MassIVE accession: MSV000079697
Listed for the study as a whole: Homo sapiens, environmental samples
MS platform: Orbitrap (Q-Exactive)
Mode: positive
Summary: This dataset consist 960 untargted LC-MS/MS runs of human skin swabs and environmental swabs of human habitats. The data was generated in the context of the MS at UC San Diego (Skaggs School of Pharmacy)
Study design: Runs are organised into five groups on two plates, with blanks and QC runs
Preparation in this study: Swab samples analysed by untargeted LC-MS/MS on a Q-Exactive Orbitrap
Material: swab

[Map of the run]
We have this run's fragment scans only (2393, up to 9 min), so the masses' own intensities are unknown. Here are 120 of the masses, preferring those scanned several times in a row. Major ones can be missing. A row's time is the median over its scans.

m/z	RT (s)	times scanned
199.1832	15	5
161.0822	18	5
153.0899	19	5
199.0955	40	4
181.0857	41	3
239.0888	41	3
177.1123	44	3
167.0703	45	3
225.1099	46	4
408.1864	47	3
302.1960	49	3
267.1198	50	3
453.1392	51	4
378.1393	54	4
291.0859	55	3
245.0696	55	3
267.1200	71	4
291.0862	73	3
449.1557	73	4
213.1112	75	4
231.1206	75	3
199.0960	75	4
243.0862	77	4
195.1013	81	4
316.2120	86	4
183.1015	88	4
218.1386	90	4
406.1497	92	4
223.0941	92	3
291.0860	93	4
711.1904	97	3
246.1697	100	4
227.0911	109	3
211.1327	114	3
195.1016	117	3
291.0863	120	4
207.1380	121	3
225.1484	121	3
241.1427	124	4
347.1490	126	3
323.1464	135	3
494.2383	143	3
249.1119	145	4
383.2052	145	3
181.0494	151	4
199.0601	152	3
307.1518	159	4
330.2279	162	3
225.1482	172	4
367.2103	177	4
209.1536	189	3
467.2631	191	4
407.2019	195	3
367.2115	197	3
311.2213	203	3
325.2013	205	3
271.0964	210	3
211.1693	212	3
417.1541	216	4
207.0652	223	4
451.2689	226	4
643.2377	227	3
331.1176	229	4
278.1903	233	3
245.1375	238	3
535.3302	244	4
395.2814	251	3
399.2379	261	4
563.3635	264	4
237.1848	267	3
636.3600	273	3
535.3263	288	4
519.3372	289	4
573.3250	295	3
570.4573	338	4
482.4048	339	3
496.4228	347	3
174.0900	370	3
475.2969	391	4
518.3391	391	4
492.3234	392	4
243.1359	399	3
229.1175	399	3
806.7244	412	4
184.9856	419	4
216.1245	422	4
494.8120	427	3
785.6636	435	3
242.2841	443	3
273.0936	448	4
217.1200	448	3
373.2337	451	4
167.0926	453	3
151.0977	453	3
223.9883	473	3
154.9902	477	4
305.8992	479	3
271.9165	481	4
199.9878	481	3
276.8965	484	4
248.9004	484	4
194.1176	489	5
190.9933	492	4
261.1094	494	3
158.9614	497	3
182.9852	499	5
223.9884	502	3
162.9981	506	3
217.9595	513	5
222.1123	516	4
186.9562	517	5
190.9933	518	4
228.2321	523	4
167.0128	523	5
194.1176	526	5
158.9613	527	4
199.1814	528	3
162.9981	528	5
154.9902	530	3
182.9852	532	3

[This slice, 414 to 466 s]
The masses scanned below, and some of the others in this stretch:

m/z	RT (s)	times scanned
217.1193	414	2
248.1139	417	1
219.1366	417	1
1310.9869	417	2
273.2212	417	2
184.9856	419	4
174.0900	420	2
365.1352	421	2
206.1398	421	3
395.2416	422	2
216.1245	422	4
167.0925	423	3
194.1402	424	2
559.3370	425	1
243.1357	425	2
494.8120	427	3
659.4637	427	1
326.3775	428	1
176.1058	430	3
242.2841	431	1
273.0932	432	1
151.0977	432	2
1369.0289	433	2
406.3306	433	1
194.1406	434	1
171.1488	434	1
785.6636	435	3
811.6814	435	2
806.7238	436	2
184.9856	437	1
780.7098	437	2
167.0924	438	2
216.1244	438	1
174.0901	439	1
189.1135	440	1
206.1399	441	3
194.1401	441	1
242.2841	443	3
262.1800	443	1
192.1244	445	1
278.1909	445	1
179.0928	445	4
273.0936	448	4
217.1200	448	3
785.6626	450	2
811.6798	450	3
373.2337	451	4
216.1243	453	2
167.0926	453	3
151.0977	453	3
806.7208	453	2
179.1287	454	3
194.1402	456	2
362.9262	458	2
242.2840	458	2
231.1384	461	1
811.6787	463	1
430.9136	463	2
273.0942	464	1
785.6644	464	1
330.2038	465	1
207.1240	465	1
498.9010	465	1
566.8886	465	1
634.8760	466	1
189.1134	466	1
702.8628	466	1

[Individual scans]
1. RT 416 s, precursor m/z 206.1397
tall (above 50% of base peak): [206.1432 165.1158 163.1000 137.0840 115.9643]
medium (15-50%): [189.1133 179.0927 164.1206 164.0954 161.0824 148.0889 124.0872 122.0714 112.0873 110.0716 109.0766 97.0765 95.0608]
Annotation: Neutral losses: NH3 to 189.1133, C2H7N to 161.0824. Low-mass fragments fit 122.0714 C6H8N3+, 109.0766 C6H9N2+, 97.0765 C5H9N2+, 95.0608 C5H7N2+.

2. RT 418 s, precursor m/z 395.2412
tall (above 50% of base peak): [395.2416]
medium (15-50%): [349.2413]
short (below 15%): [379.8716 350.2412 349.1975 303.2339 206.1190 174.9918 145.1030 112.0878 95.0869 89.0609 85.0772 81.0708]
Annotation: Ion formula probably C20H36NaO6+. A better scan would help confirm this.

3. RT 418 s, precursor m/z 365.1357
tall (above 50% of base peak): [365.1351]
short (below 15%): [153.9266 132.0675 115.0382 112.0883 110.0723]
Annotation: Tentatively Di(propylene glycol) dibenzoate, CC(COCC(C)OC(=O)c1ccccc1)OC(=O)c1ccccc1 (C20H22O5, [M+Na]+). (p = 0.57). Likely class: Benzene and substituted derivatives. Another ion of the same compound would help confirm this.
Peak formulas, by exact mass:
115.0382 C5H7O3+
365.1351 precursor

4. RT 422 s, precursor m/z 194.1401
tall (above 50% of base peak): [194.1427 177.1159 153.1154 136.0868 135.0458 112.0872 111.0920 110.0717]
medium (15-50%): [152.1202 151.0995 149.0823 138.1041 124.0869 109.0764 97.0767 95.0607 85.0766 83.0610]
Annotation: Ion formula C9H16N5+; adduct and structure open.

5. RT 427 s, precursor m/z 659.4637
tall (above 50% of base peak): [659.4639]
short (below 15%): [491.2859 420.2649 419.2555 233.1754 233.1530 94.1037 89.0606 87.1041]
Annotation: Formula candidates: C38H63N2O7+ 0.09.

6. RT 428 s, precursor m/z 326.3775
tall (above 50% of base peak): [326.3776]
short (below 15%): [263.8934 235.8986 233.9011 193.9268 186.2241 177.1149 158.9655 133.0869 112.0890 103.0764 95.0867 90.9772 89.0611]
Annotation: Ion formula probably C22H48N+.

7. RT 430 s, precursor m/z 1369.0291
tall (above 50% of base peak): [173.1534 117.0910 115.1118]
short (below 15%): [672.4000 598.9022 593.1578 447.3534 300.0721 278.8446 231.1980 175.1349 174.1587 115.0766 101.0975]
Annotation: Low-mass fragments fit 117.0910 C6H13O2+, 115.1118 C7H15O+.

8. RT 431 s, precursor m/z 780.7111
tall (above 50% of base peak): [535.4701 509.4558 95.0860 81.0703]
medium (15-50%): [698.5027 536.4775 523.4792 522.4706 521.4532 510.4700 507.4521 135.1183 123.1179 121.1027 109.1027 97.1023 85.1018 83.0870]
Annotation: Level 3: TG 45:1 | C48H90O6 | [M+NH4]+.
Peak formulas, by exact mass:
81.0703 C6H9+
85.1018 C6H13+
95.0860 C7H11+
509.4558 C32H61O4+
535.4701 C34H63O4+

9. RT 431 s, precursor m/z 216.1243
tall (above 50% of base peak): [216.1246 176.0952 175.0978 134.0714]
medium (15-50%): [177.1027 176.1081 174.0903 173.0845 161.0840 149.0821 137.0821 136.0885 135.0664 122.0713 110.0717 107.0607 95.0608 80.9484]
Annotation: Ion formula C11H14N5+; adduct and structure open. A better scan would help confirm this.

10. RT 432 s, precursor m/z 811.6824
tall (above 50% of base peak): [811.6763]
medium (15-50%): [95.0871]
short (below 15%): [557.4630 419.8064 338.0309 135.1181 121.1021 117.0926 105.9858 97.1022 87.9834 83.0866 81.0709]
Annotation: Ion formula probably C50H92NaO6+. A better scan would help confirm this.

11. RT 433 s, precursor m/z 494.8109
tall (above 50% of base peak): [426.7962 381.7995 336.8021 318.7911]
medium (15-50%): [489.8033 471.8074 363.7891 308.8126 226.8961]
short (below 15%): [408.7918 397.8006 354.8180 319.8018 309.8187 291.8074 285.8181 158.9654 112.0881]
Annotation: Reads as inorganic or metal-containing ion. (p = 0.80)

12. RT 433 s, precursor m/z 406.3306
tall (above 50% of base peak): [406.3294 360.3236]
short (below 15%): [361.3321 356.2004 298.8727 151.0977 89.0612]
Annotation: Ion formula probably C23H45NNaO3+. A better scan would help confirm this. (p = 0.78).
Peak formulas, by exact mass:
360.3236 C22H43NNaO+ (loss of CH2O2)
406.3294 precursor

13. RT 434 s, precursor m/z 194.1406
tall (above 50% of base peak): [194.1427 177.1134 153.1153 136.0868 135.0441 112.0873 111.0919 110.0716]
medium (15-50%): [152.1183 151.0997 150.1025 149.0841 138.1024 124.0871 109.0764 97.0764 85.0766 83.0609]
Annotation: Neutral losses: NH3 to 177.1134, C2H7N to 149.0841. Formula candidates: C9H16N5+ 0.67. The first would be C9H15N5 as [M+H]+. Assuming C9H16N5+: fragments: 152.1183 C8H14N3+, 150.1025 C8H12N3+, 138.1024 C7H12N3+, 136.0868 C7H10N3+, 124.0871 C6H10N3+, 112.0873 C5H10N3+, 111.0919 C6H11N2+, 110.0716 C5H8N3+, 109.0764 C6H9N2+, 97.0764 C5H9N2+, 85.0766 C4H9N2+, 83.0609 C4H7N2+.

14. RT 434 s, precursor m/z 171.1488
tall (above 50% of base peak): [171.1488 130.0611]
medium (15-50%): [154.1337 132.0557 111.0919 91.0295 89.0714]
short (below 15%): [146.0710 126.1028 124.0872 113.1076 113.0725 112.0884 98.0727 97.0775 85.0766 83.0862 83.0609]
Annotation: Ion formula probably C9H19N2O+. A better scan would help confirm this.

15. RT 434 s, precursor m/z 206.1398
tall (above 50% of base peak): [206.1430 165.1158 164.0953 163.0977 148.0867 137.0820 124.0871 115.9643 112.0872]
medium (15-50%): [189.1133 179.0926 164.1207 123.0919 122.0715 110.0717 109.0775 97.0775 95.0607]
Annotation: Neutral losses: NH3 to 189.1133. Low-mass fragments fit 148.0867 C8H10N3+, 124.0871 C6H10N3+, 95.0607 C5H7N2+.

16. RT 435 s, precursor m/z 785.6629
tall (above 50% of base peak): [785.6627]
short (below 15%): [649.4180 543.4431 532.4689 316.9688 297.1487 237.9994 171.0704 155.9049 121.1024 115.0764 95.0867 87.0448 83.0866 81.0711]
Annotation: Appears at about the same time as scan 8, and the two masses fit one molecule, C48H90O6, as [M+NH4]+ there and [M+Na]+ here. From this scan alone: Ion formula probably C50H89O6+. A better scan would help confirm this.

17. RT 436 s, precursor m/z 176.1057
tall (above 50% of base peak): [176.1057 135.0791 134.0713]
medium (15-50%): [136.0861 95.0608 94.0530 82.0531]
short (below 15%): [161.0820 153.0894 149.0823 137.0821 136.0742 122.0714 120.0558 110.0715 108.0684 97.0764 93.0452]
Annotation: Low-mass fragments fit 134.0713 C7H8N3+, 122.0714 C6H8N3+, 120.0558 C6H6N3+.

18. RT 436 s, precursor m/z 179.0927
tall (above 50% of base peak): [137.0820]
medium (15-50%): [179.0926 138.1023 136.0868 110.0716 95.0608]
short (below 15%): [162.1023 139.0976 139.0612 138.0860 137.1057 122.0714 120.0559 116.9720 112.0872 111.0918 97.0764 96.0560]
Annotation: C8H11N4O+; most likely C8H10N4O as [M+H]+. No structure assigned. (p = 0.83).
Peak formulas, by exact mass:
95.0608 C5H7N2+ (loss of C3H4N2O)
96.0560 C4H6N3+ (loss of C4H5NO)
97.0764 C5H9N2+ (loss of C3H2N2O)
110.0716 C5H8N3+ (loss of C3H3NO)
111.0918 C6H11N2+ (loss of C2N2O)
112.0872 C5H10N3+ (loss of C3HNO)
120.0559 C6H6N3+ (loss of C2H5NO)
122.0714 C6H8N3+ (loss of C2H3NO)
136.0868 C7H10N3+ (loss of HNCO)
137.0820 C6H9N4+ (loss of C2H2O)
139.0612 C5H7N4O+ (loss of C3H4)
179.0926 precursor

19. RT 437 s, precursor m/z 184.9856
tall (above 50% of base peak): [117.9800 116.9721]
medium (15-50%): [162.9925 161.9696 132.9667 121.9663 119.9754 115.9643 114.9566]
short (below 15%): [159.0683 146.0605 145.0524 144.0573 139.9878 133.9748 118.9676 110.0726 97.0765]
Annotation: Reads as inorganic or metal-containing ion. (p = 0.80)

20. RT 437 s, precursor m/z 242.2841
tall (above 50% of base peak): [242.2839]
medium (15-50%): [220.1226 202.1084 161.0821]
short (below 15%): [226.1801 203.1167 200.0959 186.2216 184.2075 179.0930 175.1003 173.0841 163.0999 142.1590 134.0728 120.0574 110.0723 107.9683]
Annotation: Ion formula probably C16H36N+.

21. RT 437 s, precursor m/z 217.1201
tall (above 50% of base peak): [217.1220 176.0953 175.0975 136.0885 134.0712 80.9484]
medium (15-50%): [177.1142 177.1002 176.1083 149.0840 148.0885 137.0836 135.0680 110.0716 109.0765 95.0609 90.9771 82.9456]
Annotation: Low-mass fragments fit 134.0712 C7H8N3+, 109.0765 C6H9N2+, 95.0609 C5H7N2+.

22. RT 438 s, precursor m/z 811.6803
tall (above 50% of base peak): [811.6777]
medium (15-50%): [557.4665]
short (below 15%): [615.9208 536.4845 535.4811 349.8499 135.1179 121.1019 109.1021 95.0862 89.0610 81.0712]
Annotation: Ion formula probably C50H92NaO6+.

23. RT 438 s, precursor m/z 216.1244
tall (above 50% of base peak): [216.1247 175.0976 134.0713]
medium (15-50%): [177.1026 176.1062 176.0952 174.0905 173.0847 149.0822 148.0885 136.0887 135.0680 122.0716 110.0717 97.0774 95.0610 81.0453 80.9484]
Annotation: Ion formula C11H14N5+; adduct and structure open. A better scan would help confirm this.

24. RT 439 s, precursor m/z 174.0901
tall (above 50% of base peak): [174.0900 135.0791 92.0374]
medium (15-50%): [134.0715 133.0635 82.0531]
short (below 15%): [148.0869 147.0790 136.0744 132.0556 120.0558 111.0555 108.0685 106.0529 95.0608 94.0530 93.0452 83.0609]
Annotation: Low-mass fragments fit 134.0715 C7H8N3+, 132.0556 C7H6N3+, 120.0558 C6H6N3+.

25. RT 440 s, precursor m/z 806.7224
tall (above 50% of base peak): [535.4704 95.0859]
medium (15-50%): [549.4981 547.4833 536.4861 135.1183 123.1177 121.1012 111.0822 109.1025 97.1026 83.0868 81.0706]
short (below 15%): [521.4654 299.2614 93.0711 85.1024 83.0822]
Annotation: Ion formula probably C50H96NO6+. (p = 0.71). Likely class: Glycerolipids. Another ion of the same compound would help confirm this.
Peak formulas, by exact mass:
81.0706 C6H9+
95.0859 C7H11+
123.1177 C9H15+
299.2614 C21H33N+•
535.4704 C34H63O4+

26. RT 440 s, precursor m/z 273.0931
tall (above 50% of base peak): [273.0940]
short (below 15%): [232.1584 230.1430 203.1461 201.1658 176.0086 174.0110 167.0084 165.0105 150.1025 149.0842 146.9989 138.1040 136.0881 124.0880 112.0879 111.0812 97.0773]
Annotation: No confident match or formula.

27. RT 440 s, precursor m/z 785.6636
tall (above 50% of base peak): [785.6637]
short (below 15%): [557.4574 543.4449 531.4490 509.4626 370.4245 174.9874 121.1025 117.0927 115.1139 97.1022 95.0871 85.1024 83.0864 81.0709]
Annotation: Elutes with scan 8, and together they fit one molecule, C48H90O6, as [M+NH4]+ there and [M+Na]+ here. Going by this scan only: Ion formula probably C50H89O6+. A better scan would help confirm this.

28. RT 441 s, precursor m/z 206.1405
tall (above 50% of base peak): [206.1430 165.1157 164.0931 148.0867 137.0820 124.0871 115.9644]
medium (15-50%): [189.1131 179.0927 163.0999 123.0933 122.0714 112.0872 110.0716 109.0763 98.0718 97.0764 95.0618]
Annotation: Neutral losses: NH3 to 189.1131, C3H6 to 164.0931. Low-mass fragments fit 164.0931 C7H10N5+, 148.0867 C8H10N3+, 124.0871 C6H10N3+, 122.0714 C6H8N3+, 109.0763 C6H9N2+, 97.0764 C5H9N2+.

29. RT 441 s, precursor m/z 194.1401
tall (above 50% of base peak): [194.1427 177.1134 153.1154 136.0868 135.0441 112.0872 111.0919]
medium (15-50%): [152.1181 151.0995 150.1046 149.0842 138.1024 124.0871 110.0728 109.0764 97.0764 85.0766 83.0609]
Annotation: Ion formula C9H16N5+; adduct and structure open.

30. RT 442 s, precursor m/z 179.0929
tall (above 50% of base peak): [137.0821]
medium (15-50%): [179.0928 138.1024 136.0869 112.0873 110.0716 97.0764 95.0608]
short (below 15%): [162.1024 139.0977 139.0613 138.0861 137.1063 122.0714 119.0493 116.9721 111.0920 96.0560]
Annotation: C8H11N4O+; most likely C8H10N4O as [M+H]+. No structure assigned. (p = 0.82).
Peak formulas, by exact mass:
95.0608 C5H7N2+ (loss of C3H4N2O)
96.0560 C4H6N3+ (loss of C4H5NO)
97.0764 C5H9N2+ (loss of C3H2N2O)
110.0716 C5H8N3+ (loss of C3H3NO)
111.0920 C6H11N2+ (loss of C2N2O)
112.0873 C5H10N3+ (loss of C3HNO)
122.0714 C6H8N3+ (loss of C2H3NO)
136.0869 C7H10N3+ (loss of HNCO)
137.0821 C6H9N4+ (loss of C2H2O)
139.0613 C5H7N4O+ (loss of C3H4)
179.0928 precursor

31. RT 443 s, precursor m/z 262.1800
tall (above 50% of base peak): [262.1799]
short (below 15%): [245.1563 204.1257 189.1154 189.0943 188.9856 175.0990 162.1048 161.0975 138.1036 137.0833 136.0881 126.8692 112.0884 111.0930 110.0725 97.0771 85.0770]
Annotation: Ion formula probably C16H24NO2+.

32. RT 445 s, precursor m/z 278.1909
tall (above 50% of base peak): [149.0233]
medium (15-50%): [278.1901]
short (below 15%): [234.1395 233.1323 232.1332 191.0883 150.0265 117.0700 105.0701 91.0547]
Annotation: Ion formula C20H24N+; adduct and structure open. Some main peaks are unassigned, so the spectrum may be mixed.

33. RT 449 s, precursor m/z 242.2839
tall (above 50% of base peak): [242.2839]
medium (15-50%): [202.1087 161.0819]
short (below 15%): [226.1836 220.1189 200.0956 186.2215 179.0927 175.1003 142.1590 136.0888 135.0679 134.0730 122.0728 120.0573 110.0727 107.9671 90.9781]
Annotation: Ion formula probably C16H36N+.

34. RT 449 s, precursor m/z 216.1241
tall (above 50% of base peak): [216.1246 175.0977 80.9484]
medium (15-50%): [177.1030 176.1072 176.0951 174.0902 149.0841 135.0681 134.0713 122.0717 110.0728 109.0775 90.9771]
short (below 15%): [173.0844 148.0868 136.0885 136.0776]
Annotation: Ion formula C11H14N5+; adduct and structure open. A better scan would help confirm this. Some main peaks are unassigned, so the spectrum may be mixed.

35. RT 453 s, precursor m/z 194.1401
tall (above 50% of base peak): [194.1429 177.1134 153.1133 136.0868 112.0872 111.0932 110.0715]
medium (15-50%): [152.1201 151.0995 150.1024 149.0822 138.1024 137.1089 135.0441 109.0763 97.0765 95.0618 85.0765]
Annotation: Neutral losses: NH3 to 177.1134, C2H7N to 149.0822. Low-mass fragments fit 153.1133 C7H13N4+, 150.1024 C8H12N3+, 149.0822 C7H9N4+, 138.1024 C7H12N3+, 136.0868 C7H10N3+, 109.0763 C6H9N2+, 97.0765 C5H9N2+, 85.0765 C4H9N2+.

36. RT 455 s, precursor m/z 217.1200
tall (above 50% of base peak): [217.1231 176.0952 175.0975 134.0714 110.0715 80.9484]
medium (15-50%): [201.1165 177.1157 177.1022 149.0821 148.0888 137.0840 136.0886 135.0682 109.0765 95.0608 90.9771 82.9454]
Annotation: Low-mass fragments fit 134.0714 C7H8N3+, 109.0765 C6H9N2+, 95.0608 C5H7N2+.

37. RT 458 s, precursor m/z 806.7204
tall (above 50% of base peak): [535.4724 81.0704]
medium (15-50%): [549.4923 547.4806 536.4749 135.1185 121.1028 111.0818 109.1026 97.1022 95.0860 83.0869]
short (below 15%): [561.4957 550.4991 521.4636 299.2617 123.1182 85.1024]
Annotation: Low-mass fragments fit 95.0860 C7H11+, 81.0704 C6H9+.

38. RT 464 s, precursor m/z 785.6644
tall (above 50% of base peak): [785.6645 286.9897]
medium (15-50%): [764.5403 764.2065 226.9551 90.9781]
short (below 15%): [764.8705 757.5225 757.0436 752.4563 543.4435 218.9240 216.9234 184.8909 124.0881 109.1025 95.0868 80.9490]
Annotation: Ion formula probably C48H90NaO6+. Another ion of the same compound would help confirm this. Some main peaks are unassigned, so the spectrum may be mixed.

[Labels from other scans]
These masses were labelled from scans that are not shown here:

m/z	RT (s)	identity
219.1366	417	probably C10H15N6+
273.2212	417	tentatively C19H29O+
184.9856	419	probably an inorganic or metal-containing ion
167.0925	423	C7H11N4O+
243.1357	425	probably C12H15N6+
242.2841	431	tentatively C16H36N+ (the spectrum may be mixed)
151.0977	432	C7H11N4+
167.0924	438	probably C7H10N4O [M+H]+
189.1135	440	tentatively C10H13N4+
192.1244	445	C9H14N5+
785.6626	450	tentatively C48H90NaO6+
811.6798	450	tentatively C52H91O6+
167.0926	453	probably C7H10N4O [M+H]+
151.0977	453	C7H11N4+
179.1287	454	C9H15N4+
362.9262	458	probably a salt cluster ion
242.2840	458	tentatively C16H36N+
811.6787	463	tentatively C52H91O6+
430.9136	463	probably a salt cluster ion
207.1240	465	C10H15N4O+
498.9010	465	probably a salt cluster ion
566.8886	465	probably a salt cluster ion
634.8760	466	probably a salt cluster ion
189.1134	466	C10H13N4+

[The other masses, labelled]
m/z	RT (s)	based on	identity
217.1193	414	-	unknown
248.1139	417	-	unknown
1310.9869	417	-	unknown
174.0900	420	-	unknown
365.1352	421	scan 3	tentatively Di(propylene glycol) dibenzoate, C20H22O5 [M+Na]+, usually a lab contaminant
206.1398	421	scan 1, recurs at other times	unknown (perhaps background, or a peak's tail)
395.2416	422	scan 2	tentatively C20H36NaO6+
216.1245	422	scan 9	probably C11H14N5+
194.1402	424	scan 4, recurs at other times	probably C9H16N5+ (perhaps background, or a peak's tail)
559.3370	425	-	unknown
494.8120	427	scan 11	probably an inorganic or metal-containing ion
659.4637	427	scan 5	unknown
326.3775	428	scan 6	tentatively C22H48N+
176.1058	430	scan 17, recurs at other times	unknown (perhaps background, or a peak's tail)
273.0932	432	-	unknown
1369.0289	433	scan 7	unknown
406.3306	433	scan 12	tentatively C23H45NNaO3+
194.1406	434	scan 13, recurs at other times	unknown (perhaps background, or a peak's tail)
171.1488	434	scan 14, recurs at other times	tentatively C9H19N2O+ (perhaps background, or a peak's tail)
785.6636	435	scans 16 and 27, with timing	tentatively C50H89O6+, though it may just be [M+Na]+ of the molecule that gives 780.7098 (TG 45:1)
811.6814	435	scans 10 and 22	tentatively C50H92NaO6+
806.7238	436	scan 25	tentatively C50H96NO6+
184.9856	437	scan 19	probably an inorganic or metal-containing ion
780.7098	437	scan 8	TG 45:1, C48H90O6 [M+NH4]+
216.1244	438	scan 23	probably C11H14N5+
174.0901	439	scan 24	unknown
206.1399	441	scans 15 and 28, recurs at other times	unknown (perhaps background, or a peak's tail)
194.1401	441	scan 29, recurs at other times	probably C9H16N5+ (perhaps background, or a peak's tail)
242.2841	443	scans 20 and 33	tentatively C16H36N+
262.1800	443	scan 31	tentatively C16H24NO2+
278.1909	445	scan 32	probably C20H24N+ (the spectrum may be mixed)
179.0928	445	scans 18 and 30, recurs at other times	probably C8H10N4O [M+H]+ (perhaps background, or a peak's tail)
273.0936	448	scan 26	unknown
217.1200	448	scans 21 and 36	unknown
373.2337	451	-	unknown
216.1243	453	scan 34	probably C11H14N5+ (the spectrum may be mixed)
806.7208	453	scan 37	unknown
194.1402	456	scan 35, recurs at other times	unknown (perhaps background, or a peak's tail)
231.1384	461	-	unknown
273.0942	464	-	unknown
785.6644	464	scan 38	tentatively C48H90NaO6+ (the spectrum may be mixed)
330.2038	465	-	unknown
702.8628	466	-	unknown